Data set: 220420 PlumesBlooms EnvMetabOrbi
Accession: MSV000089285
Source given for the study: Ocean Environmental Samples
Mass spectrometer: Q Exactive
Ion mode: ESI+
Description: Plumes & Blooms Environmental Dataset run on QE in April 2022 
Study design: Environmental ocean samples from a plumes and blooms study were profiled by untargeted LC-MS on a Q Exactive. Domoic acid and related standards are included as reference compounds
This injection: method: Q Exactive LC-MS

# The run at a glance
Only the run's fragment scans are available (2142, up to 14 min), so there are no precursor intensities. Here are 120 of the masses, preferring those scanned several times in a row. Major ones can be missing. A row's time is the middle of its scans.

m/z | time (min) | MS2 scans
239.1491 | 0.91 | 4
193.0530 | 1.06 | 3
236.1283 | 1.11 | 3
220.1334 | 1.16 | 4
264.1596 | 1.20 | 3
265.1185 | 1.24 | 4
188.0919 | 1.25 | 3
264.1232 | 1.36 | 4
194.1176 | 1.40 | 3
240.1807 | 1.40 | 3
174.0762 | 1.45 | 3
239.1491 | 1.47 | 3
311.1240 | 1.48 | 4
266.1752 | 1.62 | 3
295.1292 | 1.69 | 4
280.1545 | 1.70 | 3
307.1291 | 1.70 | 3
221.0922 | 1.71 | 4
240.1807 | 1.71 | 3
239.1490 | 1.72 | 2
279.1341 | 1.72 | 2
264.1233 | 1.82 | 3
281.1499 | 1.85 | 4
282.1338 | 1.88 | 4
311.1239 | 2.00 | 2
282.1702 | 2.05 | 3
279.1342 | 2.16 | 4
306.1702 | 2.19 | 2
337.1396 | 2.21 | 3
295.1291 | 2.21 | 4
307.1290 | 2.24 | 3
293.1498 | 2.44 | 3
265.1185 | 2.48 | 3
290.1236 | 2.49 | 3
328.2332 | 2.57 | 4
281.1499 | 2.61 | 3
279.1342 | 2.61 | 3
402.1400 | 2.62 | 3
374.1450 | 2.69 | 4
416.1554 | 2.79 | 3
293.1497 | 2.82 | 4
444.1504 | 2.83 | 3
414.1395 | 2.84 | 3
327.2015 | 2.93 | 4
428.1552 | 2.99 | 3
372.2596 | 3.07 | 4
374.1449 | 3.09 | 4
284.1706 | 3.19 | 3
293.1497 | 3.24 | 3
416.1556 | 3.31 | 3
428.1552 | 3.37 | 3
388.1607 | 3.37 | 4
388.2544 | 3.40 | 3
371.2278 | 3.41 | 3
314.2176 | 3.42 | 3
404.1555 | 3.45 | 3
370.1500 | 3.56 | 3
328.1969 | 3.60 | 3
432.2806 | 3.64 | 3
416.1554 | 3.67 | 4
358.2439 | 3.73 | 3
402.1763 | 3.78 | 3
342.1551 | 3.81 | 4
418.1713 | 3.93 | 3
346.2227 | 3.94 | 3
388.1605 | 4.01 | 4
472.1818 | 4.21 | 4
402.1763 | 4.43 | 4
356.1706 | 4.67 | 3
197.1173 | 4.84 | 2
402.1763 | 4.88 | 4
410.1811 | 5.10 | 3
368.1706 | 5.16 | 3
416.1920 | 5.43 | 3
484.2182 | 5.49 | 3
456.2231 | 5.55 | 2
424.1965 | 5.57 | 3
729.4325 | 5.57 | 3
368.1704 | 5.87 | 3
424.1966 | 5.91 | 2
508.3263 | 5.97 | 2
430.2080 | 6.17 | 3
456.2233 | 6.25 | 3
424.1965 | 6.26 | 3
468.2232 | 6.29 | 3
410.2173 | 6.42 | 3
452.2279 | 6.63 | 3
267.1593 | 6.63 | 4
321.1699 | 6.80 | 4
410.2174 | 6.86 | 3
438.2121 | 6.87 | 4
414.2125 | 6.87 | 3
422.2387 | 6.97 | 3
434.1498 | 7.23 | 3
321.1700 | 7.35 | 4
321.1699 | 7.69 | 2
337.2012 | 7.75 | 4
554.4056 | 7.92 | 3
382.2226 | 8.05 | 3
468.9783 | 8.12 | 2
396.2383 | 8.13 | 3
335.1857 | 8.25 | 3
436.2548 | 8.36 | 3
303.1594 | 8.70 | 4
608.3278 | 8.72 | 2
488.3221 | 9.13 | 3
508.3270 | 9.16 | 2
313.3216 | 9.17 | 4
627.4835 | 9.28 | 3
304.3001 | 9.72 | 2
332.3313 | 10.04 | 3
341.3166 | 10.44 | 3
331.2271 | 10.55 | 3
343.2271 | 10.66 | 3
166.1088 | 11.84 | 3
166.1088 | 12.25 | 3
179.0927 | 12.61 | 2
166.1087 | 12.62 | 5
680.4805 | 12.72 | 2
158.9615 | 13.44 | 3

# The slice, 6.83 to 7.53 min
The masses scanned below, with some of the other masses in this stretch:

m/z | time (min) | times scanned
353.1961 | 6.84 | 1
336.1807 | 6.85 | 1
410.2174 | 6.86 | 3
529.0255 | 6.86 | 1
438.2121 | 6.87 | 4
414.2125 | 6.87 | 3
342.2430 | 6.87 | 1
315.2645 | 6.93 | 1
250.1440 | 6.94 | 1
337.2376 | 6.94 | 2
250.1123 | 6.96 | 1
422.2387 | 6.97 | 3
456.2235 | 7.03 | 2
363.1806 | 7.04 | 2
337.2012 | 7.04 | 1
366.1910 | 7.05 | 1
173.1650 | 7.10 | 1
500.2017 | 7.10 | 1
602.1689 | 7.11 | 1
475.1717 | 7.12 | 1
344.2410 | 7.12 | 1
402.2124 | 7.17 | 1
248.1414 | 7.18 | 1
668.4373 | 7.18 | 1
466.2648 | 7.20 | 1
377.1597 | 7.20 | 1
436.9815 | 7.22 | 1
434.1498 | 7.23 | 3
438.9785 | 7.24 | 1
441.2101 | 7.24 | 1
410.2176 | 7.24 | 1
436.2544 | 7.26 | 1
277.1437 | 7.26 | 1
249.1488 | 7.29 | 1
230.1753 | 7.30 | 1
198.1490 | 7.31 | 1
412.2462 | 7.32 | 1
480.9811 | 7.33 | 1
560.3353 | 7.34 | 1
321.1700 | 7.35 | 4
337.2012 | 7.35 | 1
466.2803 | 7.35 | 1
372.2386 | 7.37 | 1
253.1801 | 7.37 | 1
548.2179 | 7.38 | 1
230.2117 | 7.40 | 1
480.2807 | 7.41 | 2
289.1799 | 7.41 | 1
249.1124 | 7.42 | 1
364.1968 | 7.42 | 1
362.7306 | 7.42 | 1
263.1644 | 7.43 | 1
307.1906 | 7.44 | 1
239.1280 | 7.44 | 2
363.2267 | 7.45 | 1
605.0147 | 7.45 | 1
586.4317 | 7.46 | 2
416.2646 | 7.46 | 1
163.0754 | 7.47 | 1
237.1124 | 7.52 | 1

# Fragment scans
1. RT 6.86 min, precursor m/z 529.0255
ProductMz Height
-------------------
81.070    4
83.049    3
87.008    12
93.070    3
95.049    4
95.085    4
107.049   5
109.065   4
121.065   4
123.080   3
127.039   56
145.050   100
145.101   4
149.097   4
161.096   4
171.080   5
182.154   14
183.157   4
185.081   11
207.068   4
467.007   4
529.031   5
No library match. Ranked ion formulas (unconfirmed): C23H13O15+ 0.88. Small ions: 145.050 C6H9O4+, 127.039 C6H7O3+, 107.049 C7H7O+, 87.008 C3H3O3+.

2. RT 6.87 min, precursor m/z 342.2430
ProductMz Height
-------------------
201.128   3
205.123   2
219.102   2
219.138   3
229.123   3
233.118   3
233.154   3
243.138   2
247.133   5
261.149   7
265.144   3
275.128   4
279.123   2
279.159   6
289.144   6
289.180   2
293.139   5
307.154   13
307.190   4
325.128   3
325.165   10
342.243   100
Ion C22H32NO2+, likely [M+H]+ of C22H31NO2; structure open.

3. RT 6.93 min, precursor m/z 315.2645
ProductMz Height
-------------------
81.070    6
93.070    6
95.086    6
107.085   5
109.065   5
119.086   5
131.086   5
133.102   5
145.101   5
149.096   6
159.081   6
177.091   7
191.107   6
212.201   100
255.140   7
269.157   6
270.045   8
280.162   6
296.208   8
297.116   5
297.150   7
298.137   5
Ion C17H35N2O3+, likely [M+H]+ of C17H34N2O3; structure open.
Peak formulas, by exact mass: 212.201 C13H26NO+; 159.081 C11H11O+; 149.096 C10H13O+; 145.101 C11H13+; 133.102 C10H13+; 131.086 C10H11+; 119.086 C9H11+; 109.065 C7H9O+; 107.085 C8H11+; 95.086 C7H11+; 93.070 C7H9+; 81.070 C6H9+
Possible structures (probability): 2-[3-(decanoylamino)propyl-dimethylazaniumyl]acetate, CCCCCCCCCC(=O)NCCC[N+](C)(C)CC(=O)[O-] as [M+H]+ (0.20); carboxymethyl-[3-(decanoylamino)propyl]-dimethylazanium, CCCCCCCCCC(=O)NCCC[N+](C)(C)CC(=O)O as [M]+ (0.10); something else (0.70)

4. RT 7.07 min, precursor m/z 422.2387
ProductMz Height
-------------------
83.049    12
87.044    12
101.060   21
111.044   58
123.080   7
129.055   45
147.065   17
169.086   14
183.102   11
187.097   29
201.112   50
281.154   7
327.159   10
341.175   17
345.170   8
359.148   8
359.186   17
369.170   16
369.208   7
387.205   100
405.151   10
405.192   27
Ion C19H36NO9+, likely [M+NH4]+ of C19H32O9; structure open.
Peak formulas, by exact mass: 201.112 C10H17O4+; 187.097 C9H15O4+; 183.102 C10H15O3+; 169.086 C9H13O3+; 147.065 C6H11O4+; 129.055 C6H9O3+; 123.080 C8H11O+; 111.044 C6H7O2+; 101.060 C5H9O2+; 87.044 C4H7O2+; 83.049 C5H7O+

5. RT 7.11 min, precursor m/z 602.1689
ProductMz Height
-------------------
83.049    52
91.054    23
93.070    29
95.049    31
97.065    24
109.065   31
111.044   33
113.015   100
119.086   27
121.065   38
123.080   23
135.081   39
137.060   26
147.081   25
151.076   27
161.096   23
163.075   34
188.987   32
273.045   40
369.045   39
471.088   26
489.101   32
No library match. No formula scored well. Small ions: 161.096 C11H13O+, 151.076 C9H11O2+, 137.060 C8H9O2+, 135.081 C9H11O+, 123.080 C8H11O+, 121.065 C8H9O+, 119.086 C9H11+, 111.044 C6H7O2+, 109.065 C7H9O+, 97.065 C6H9O+, 95.049 C6H7O+, 93.070 C7H9+, 91.054 C7H7+, 83.049 C5H7O+. Commonly read as 91.054 (benzyl or tropylium), though other structures fit.

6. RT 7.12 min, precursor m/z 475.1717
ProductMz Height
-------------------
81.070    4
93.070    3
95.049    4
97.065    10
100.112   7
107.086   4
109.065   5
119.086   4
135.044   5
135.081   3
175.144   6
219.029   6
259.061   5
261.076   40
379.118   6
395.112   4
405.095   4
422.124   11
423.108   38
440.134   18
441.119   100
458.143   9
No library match. Ranked ion formulas (unconfirmed): C23H27N2O9+ 0.76. If right, neutral C23H26N2O9, [M+H]+. Under C23H27N2O9+: assigned product ions: 440.134 C23H22NO8+, 422.124 C23H20NO7+, 379.118 C22H19O6+, 261.076 C14H13O5+, 259.061 C14H11O5+, 219.029 C11H7O5+, 175.144 C8H19N2O2+, 135.044 C8H7O2+, 109.065 C7H9O+, 107.086 C8H11+, 100.112 C6H14N+, 97.065 C6H9O+, 81.070 C6H9+. Neutral losses: H2O + NH3 to 440.134.

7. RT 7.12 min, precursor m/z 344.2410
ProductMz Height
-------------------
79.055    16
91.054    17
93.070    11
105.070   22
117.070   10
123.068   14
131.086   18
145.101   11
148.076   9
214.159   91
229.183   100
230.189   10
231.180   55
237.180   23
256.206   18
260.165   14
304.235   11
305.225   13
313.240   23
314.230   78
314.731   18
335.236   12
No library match. No formula scored well. Neutral losses: CH2O to 314.230. Small ions: 145.101 C11H13+, 131.086 C10H11+, 117.070 C9H9+, 105.070 C8H9+, 93.070 C7H9+, 91.054 C7H7+, 79.055 C6H7+. Commonly read as 91.054 (benzyl or tropylium), though other structures fit.

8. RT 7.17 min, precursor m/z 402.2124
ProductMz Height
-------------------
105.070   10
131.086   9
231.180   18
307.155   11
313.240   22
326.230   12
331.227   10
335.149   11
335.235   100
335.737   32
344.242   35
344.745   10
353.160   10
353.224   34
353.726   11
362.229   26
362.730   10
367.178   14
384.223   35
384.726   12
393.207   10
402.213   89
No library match. No formula scored well. Small ions: 131.086 C10H11+, 105.070 C8H9+.

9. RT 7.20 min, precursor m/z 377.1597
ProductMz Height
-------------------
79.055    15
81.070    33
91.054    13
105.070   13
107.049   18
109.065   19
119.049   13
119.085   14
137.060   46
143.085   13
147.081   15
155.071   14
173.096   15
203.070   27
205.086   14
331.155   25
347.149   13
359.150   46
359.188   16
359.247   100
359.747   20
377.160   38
Ion formula C20H25O7+; adduct and structure open.
Peak formulas, by exact mass: 377.160 C20H25O7+ precursor; 359.150 C20H23O6+ (loss of H2O); 347.149 C19H23O6+ (loss of CH2O); 331.155 C19H23O5+ (loss of CH2O2); 205.086 C12H13O3+; 203.070 C12H11O3+; 173.096 C12H13O+; 155.071 C8H11O3+; 147.081 C10H11O+; 143.085 C11H11+; 137.060 C8H9O2+; 119.085 C9H11+; 119.049 C8H7O+; 109.065 C7H9O+; 107.049 C7H7O+; 105.070 C8H9+; 91.054 C7H7+; 81.070 C6H9+; 79.055 C6H7+

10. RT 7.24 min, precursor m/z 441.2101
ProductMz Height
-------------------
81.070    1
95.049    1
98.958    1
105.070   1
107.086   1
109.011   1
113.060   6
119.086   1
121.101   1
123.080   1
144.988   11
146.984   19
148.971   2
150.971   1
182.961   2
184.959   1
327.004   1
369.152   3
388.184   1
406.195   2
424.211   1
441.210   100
Ion formula C20H34NaO9+; adduct and structure open. Another ion of the same compound would help confirm this.

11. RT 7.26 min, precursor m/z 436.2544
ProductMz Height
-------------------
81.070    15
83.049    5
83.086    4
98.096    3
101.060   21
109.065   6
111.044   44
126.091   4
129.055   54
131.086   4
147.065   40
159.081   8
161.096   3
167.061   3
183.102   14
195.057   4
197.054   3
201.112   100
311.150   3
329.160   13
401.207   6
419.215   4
[M+NH4]+ of C20H34O9, probably (AA-BD)2 linear, O=C(O)CCCCC(=O)OCCCCOC(=O)CCCCC(=O)OCCCCO. Class: Hydroxy acids and derivatives.
Peak formulas, by exact mass: 201.112 C10H17O4+; 183.102 C10H15O3+; 159.081 C11H11O+; 147.065 C6H11O4+ (*OC(=O)CCCCC(=O)O); 131.086 C10H11+; 129.055 C6H9O3+; 111.044 C6H7O2+; 109.065 C7H9O+; 101.060 C5H9O2+ (*CCCCC(=O)O); 83.049 C5H7O+; 81.070 C6H9+
Possible structures for C20H34O9 [M+NH4]+ (probability): (AA-BD)2 linear, O=C(O)CCCCC(=O)OCCCCOC(=O)CCCCC(=O)OCCCCO (0.80); something else (0.20)

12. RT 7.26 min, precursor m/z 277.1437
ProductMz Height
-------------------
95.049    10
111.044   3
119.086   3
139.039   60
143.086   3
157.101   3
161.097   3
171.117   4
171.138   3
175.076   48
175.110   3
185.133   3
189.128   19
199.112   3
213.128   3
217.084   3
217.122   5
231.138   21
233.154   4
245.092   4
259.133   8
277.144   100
Ion formula C16H21O4+; adduct and structure open.
Peak formulas, by exact mass: 277.144 C16H21O4+ precursor; 259.133 C16H19O3+ (loss of H2O); 233.154 C15H21O2+ (loss of CO2); 231.138 C15H19O2+ (loss of CH2O2); 217.122 C14H17O2+ (loss of C2H4O2); 213.128 C15H17O+ (loss of CH2O2 + H2O); 199.112 C14H15O+ (loss of C2H6O3); 189.128 C13H17O+ (loss of C3H4O3); 185.133 C14H17+ (loss of C2H4O4); 175.076 C11H11O2+; 171.117 C13H15+; 161.097 C11H13O+; 157.101 C12H13+; 143.086 C11H11+; 139.039 C7H7O3+; 119.086 C9H11+; 111.044 C6H7O2+; 95.049 C6H7O+

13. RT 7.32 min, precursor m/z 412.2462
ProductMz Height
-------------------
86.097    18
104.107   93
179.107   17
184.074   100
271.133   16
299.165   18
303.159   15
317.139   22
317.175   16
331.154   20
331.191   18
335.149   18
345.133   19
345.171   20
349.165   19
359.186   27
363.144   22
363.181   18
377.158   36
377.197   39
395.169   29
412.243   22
lysophosphatidylcholine; LPC 10:0; C18H38NO7P; [M+H]+. Branching and the place of the chain on the backbone are not determined.
Peak formulas, by exact mass: 412.243 C18H39NO7P+ precursor; 299.165 C15H26NO3P+•; 184.074 C5H15NO4P+; 179.107 C11H15O2+; 104.107 C5H14NO+; 86.097 C5H12N+

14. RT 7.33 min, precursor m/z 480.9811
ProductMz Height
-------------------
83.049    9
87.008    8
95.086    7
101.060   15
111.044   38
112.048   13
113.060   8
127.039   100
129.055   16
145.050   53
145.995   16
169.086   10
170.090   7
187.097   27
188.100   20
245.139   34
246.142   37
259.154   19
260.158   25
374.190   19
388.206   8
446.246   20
Ion formula probably C10H16N2O14P3+.
Peak formulas, by exact mass: 187.097 C9H15O4+; 169.086 C9H13O3+; 145.995 C3H2N2O5+•; 145.050 C6H9O4+; 129.055 C6H9O3+; 127.039 C6H7O3+; 113.060 C6H9O2+; 111.044 C6H7O2+; 101.060 C5H9O2+; 95.086 C7H11+; 87.008 C3H3O3+; 83.049 C5H7O+

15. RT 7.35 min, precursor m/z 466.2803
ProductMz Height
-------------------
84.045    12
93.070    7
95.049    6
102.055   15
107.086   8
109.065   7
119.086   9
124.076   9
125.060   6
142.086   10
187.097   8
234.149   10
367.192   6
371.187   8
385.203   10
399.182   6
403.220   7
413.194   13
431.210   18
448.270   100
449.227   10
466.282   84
Ion formula C25H40NO7+; adduct and structure open.
Peak formulas, by exact mass: 466.282 C25H40NO7+ precursor; 448.270 C25H38NO6+ (loss of H2O); 371.187 C22H27O5+; 367.192 C23H27O4+; 234.149 C14H20NO2+; 187.097 C9H15O4+; 142.086 C7H12NO2+; 125.060 C7H9O2+; 124.076 C7H10NO+; 119.086 C9H11+; 109.065 C7H9O+; 107.086 C8H11+; 102.055 C4H8NO2+; 95.049 C6H7O+; 93.070 C7H9+; 84.045 C4H6NO+

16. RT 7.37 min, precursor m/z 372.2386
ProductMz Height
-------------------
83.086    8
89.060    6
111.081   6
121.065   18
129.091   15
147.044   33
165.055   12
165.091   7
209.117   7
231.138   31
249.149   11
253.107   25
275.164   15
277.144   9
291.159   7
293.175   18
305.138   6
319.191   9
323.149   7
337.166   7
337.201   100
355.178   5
Ion C19H34NO6+, likely [M+NH4]+ of C19H30O6; structure open. Class: Organooxygen compounds.
Peak formulas, by exact mass: 337.201 C19H29O5+ (loss of H2O + NH3); 319.191 C19H27O4+ (loss of 2 H2O + NH3); 293.175 C17H25O4+; 291.159 C17H23O4+; 277.144 C16H21O4+; 275.164 C17H23O3+; 209.117 C12H17O3+; 165.091 C10H13O2+; 165.055 C9H9O3+; 147.044 C9H7O2+; 129.091 C7H13O2+; 121.065 C8H9O+; 111.081 C7H11O+; 89.060 C4H9O2+; 83.086 C6H11+

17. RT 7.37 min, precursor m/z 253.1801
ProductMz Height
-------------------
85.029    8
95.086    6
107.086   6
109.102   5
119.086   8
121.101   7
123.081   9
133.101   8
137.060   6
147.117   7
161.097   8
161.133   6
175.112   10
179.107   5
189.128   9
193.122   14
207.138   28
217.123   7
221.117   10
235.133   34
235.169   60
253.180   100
Ion formula C15H25O3+; adduct and structure open.
Peak formulas, by exact mass: 253.180 C15H25O3+ precursor; 235.169 C15H23O2+ (loss of H2O); 207.138 C13H19O2+ (loss of C2H6O); 193.122 C12H17O2+ (loss of C3H8O); 189.128 C13H17O+; 179.107 C11H15O2+ (loss of C4H10O); 175.112 C12H15O+; 161.133 C12H17+ (loss of C3H8O3); 147.117 C11H15+; 137.060 C8H9O2+; 133.101 C10H13+; 123.081 C8H11O+; 121.101 C9H13+; 119.086 C9H11+; 109.102 C8H13+; 107.086 C8H11+; 95.086 C7H11+; 85.029 C4H5O2+

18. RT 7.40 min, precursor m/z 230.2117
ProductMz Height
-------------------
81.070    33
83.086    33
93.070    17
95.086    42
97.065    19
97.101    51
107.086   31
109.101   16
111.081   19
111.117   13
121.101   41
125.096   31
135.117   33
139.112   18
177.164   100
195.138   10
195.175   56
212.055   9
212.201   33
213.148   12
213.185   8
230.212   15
Ion formula C13H28NO2+; adduct and structure open. Class: Fatty Acyls.
Peak formulas, by exact mass: 230.212 C13H28NO2+ precursor; 213.185 C13H25O2+ (loss of NH3); 212.201 C13H26NO+ (loss of H2O); 195.175 C13H23O+ (loss of H2O + NH3); 177.164 C13H21+ (loss of 2 H2O + NH3); 135.117 C10H15+; 125.096 C8H13O+; 121.101 C9H13+; 111.117 C8H15+; 111.081 C7H11O+; 109.101 C8H13+; 107.086 C8H11+; 97.101 C7H13+; 97.065 C6H9O+; 95.086 C7H11+; 93.070 C7H9+; 83.086 C6H11+; 81.070 C6H9+

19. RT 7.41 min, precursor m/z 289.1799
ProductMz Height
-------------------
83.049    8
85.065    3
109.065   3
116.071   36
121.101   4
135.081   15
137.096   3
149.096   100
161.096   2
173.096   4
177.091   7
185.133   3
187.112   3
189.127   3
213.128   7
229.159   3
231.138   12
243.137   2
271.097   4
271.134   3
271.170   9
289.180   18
Ion formula C18H25O3+; adduct and structure open.
Peak formulas, by exact mass: 289.180 C18H25O3+ precursor; 271.170 C18H23O2+ (loss of H2O); 231.138 C15H19O2+ (loss of C3H6O); 213.128 C15H17O+ (loss of C3H8O2); 177.091 C11H13O2+; 149.096 C10H13O+; 135.081 C9H11O+; 83.049 C5H7O+

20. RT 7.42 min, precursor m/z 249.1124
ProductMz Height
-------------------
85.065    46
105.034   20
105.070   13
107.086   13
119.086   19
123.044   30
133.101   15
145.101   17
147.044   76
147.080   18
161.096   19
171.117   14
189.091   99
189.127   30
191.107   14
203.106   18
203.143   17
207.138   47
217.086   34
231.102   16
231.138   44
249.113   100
Ion formula C14H17O4+; adduct and structure open.
Peak formulas, by exact mass: 249.113 C14H17O4+ precursor; 231.102 C14H15O3+ (loss of H2O); 217.086 C13H13O3+ (loss of CH4O); 203.106 C13H15O2+ (loss of CH2O2); 191.107 C12H15O2+ (loss of C2H2O2); 189.091 C12H13O2+ (loss of C2H4O2); 171.117 C13H15+ (loss of CH2O4); 161.096 C11H13O+ (loss of C3H4O3); 147.080 C10H11O+; 147.044 C9H7O2+; 145.101 C11H13+; 133.101 C10H13+; 123.044 C7H7O2+; 119.086 C9H11+; 107.086 C8H11+; 105.070 C8H9+; 105.034 C7H5O+; 85.065 C5H9O+

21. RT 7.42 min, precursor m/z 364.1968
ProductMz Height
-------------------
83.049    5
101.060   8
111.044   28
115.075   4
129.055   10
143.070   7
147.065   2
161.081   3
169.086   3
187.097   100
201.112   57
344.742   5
Ion C16H30NO8+, likely [M+NH4]+ of C16H26O8; structure open. Class: Carboxylic acids and derivatives.
Peak formulas, by exact mass: 201.112 C10H17O4+; 187.097 C9H15O4+; 143.070 C7H11O3+; 129.055 C6H9O3+; 115.075 C6H11O2+; 111.044 C6H7O2+; 101.060 C5H9O2+; 83.049 C5H7O+

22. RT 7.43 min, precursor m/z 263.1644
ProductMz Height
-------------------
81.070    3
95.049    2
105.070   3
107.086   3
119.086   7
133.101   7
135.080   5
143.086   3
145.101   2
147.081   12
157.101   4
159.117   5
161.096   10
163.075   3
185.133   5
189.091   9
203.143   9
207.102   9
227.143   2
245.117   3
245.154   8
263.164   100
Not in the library, but it fragments like Terrecyclic Acid (C=C1C(=O)CC2C3CCC(C(=O)O)C12CC3(C)C) offset by +14.0157 = +CH2. 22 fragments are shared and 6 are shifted. That gives C16H22O3 ([M+H]+). The scaffold is a hypothesis.
Peak formulas, by exact mass: 263.164 C16H23O3+ precursor; 245.154 C16H21O2+ (loss of H2O); 227.143 C16H19O+ (loss of 2 H2O); 207.102 C12H15O3+ (loss of C4H8); 203.143 C14H19O+ (loss of C2H4O2); 189.091 C12H13O2+ (loss of C4H10O); 185.133 C14H17+ (loss of C2H6O3); 161.096 C11H13O+; 159.117 C12H15+; 157.101 C12H13+; 147.081 C10H11O+; 145.101 C11H13+; 143.086 C11H11+; 133.101 C10H13+; 119.086 C9H11+; 107.086 C8H11+; 105.070 C8H9+

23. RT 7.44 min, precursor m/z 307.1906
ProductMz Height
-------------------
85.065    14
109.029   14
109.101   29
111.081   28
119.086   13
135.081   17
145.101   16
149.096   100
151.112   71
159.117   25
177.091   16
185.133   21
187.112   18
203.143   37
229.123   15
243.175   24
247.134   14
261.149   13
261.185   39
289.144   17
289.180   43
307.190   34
Ion formula C18H27O4+; adduct and structure open.
Peak formulas, by exact mass: 307.190 C18H27O4+ precursor; 289.180 C18H25O3+ (loss of H2O); 261.185 C17H25O2+ (loss of CH2O2); 261.149 C16H21O3+ (loss of C2H6O); 247.134 C15H19O3+ (loss of C3H8O); 243.175 C17H23O+ (loss of CH2O2 + H2O); 229.123 C15H17O2+; 203.143 C14H19O+; 187.112 C13H15O+; 185.133 C14H17+; 177.091 C11H13O2+; 159.117 C12H15+; 151.112 C10H15O+; 149.096 C10H13O+; 145.101 C11H13+; 135.081 C9H11O+; 119.086 C9H11+; 111.081 C7H11O+; 109.101 C8H13+; 109.029 C6H5O2+; 85.065 C5H9O+

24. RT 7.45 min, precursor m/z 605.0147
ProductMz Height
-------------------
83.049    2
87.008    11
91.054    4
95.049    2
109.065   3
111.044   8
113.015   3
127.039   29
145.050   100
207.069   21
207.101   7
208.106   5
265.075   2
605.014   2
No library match. No formula scored well. Small ions: 145.050 C6H9O4+, 127.039 C6H7O3+, 111.044 C6H7O2+, 87.008 C3H3O3+.

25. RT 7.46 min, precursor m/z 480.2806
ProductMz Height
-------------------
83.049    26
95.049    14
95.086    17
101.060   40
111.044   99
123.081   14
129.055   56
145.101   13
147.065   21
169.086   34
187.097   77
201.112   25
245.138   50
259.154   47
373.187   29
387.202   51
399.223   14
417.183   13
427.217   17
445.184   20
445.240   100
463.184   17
Ion C22H42NO10+, likely [M+NH4]+ of C22H38O10; structure open.
Peak formulas, by exact mass: 399.223 C17H35O10+ (loss of C5H7N); 387.202 C19H31O8+; 259.154 C13H23O5+; 245.138 C12H21O5+; 201.112 C10H17O4+; 187.097 C9H15O4+; 169.086 C9H13O3+; 147.065 C6H11O4+; 145.101 C11H13+; 129.055 C6H9O3+; 123.081 C8H11O+; 111.044 C6H7O2+; 101.060 C5H9O2+; 95.086 C7H11+; 95.049 C6H7O+; 83.049 C5H7O+

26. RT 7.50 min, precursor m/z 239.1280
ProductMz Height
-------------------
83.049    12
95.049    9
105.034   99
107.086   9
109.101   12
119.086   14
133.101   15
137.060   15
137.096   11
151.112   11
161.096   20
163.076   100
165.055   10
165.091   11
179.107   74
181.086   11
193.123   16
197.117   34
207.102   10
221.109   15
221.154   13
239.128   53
Ion C13H19O4+, likely [M+H]+ of C13H18O4; structure open. Class: Benzene and substituted derivatives.
Peak formulas, by exact mass: 239.128 C13H19O4+ precursor; 207.102 C12H15O3+ (loss of CH4O); 197.117 C11H17O3+ (loss of C2H2O); 193.123 C12H17O2+ (loss of CH2O2); 181.086 C10H13O3+ (loss of C3H6O); 179.107 C11H15O2+ (loss of C2H4O2); 165.091 C10H13O2+ (loss of C3H6O2); 165.055 C9H9O3+ (loss of C4H10O); 163.076 C10H11O2+ (loss of C3H8O2); 161.096 C11H13O+ (loss of C2H6O3); 151.112 C10H15O+ (loss of C3H4O3); 137.096 C9H13O+; 137.060 C8H9O2+; 133.101 C10H13+; 119.086 C9H11+; 109.101 C8H13+; 107.086 C8H11+; 105.034 C7H5O+; 95.049 C6H7O+; 83.049 C5H7O+

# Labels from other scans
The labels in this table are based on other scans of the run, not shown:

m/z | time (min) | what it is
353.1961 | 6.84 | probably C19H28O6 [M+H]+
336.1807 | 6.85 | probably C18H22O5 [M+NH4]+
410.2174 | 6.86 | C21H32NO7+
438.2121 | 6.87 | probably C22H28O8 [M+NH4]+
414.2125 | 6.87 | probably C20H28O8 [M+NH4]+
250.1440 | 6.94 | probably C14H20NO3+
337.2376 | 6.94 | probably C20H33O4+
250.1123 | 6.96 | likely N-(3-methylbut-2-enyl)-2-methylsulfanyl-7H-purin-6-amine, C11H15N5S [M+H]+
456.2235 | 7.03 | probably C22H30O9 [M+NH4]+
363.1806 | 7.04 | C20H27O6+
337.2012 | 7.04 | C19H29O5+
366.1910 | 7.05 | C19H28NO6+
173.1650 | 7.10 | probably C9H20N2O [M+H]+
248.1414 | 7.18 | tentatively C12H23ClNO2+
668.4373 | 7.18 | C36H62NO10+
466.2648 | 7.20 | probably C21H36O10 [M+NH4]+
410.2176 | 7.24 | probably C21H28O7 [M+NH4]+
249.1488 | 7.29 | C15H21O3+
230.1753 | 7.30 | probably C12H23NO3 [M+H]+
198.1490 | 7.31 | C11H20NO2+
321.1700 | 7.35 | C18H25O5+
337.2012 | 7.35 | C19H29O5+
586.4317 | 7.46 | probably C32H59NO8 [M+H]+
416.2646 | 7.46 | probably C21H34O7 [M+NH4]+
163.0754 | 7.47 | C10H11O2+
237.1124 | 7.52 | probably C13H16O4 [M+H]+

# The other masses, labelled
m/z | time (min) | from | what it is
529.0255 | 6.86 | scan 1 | unlabelled
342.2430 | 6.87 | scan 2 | probably C22H31NO2 [M+H]+
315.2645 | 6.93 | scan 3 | probably C17H34N2O3 [M+H]+
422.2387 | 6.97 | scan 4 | probably C19H32O9 [M+NH4]+
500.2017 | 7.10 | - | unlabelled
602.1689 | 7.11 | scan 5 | unlabelled
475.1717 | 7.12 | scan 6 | unlabelled
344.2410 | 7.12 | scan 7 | unlabelled
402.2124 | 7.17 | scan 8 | unlabelled
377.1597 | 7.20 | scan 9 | C20H25O7+
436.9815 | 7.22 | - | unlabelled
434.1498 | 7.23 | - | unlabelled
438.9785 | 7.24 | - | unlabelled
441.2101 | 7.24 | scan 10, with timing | probably [M+Na]+ of the molecule that gives 436.2544 (likely (AA-BD)2 linear), usually a lab contaminant
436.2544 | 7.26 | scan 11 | likely (AA-BD)2 linear, C20H34O9 [M+NH4]+, usually a lab contaminant
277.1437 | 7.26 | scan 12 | C16H21O4+
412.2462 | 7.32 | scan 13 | LPC 10:0, C18H38NO7P [M+H]+
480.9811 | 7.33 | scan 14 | tentatively C10H16N2O14P3+
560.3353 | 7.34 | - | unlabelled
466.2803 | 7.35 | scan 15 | C25H40NO7+
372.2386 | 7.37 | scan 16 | probably C19H30O6 [M+NH4]+
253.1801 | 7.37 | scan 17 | C15H25O3+
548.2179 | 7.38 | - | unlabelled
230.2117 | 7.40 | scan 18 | C13H28NO2+
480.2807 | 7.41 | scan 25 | probably C22H38O10 [M+NH4]+
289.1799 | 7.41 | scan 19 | C18H25O3+
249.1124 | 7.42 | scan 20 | C14H17O4+
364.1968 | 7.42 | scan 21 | probably C16H26O8 [M+NH4]+
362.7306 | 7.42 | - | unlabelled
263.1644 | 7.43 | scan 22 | probably C16H22O3 [M+H]+
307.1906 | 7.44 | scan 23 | C18H27O4+
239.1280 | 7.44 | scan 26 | probably C13H18O4 [M+H]+
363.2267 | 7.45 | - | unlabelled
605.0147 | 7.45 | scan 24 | unlabelled

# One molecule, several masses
- At 7.26 min, 2 masses probably come from one molecule, likely (AA-BD)2 linear (C20H34O9), usually a lab contaminant: 436.2544 [M+NH4]+ and 441.2101 [M+Na]+.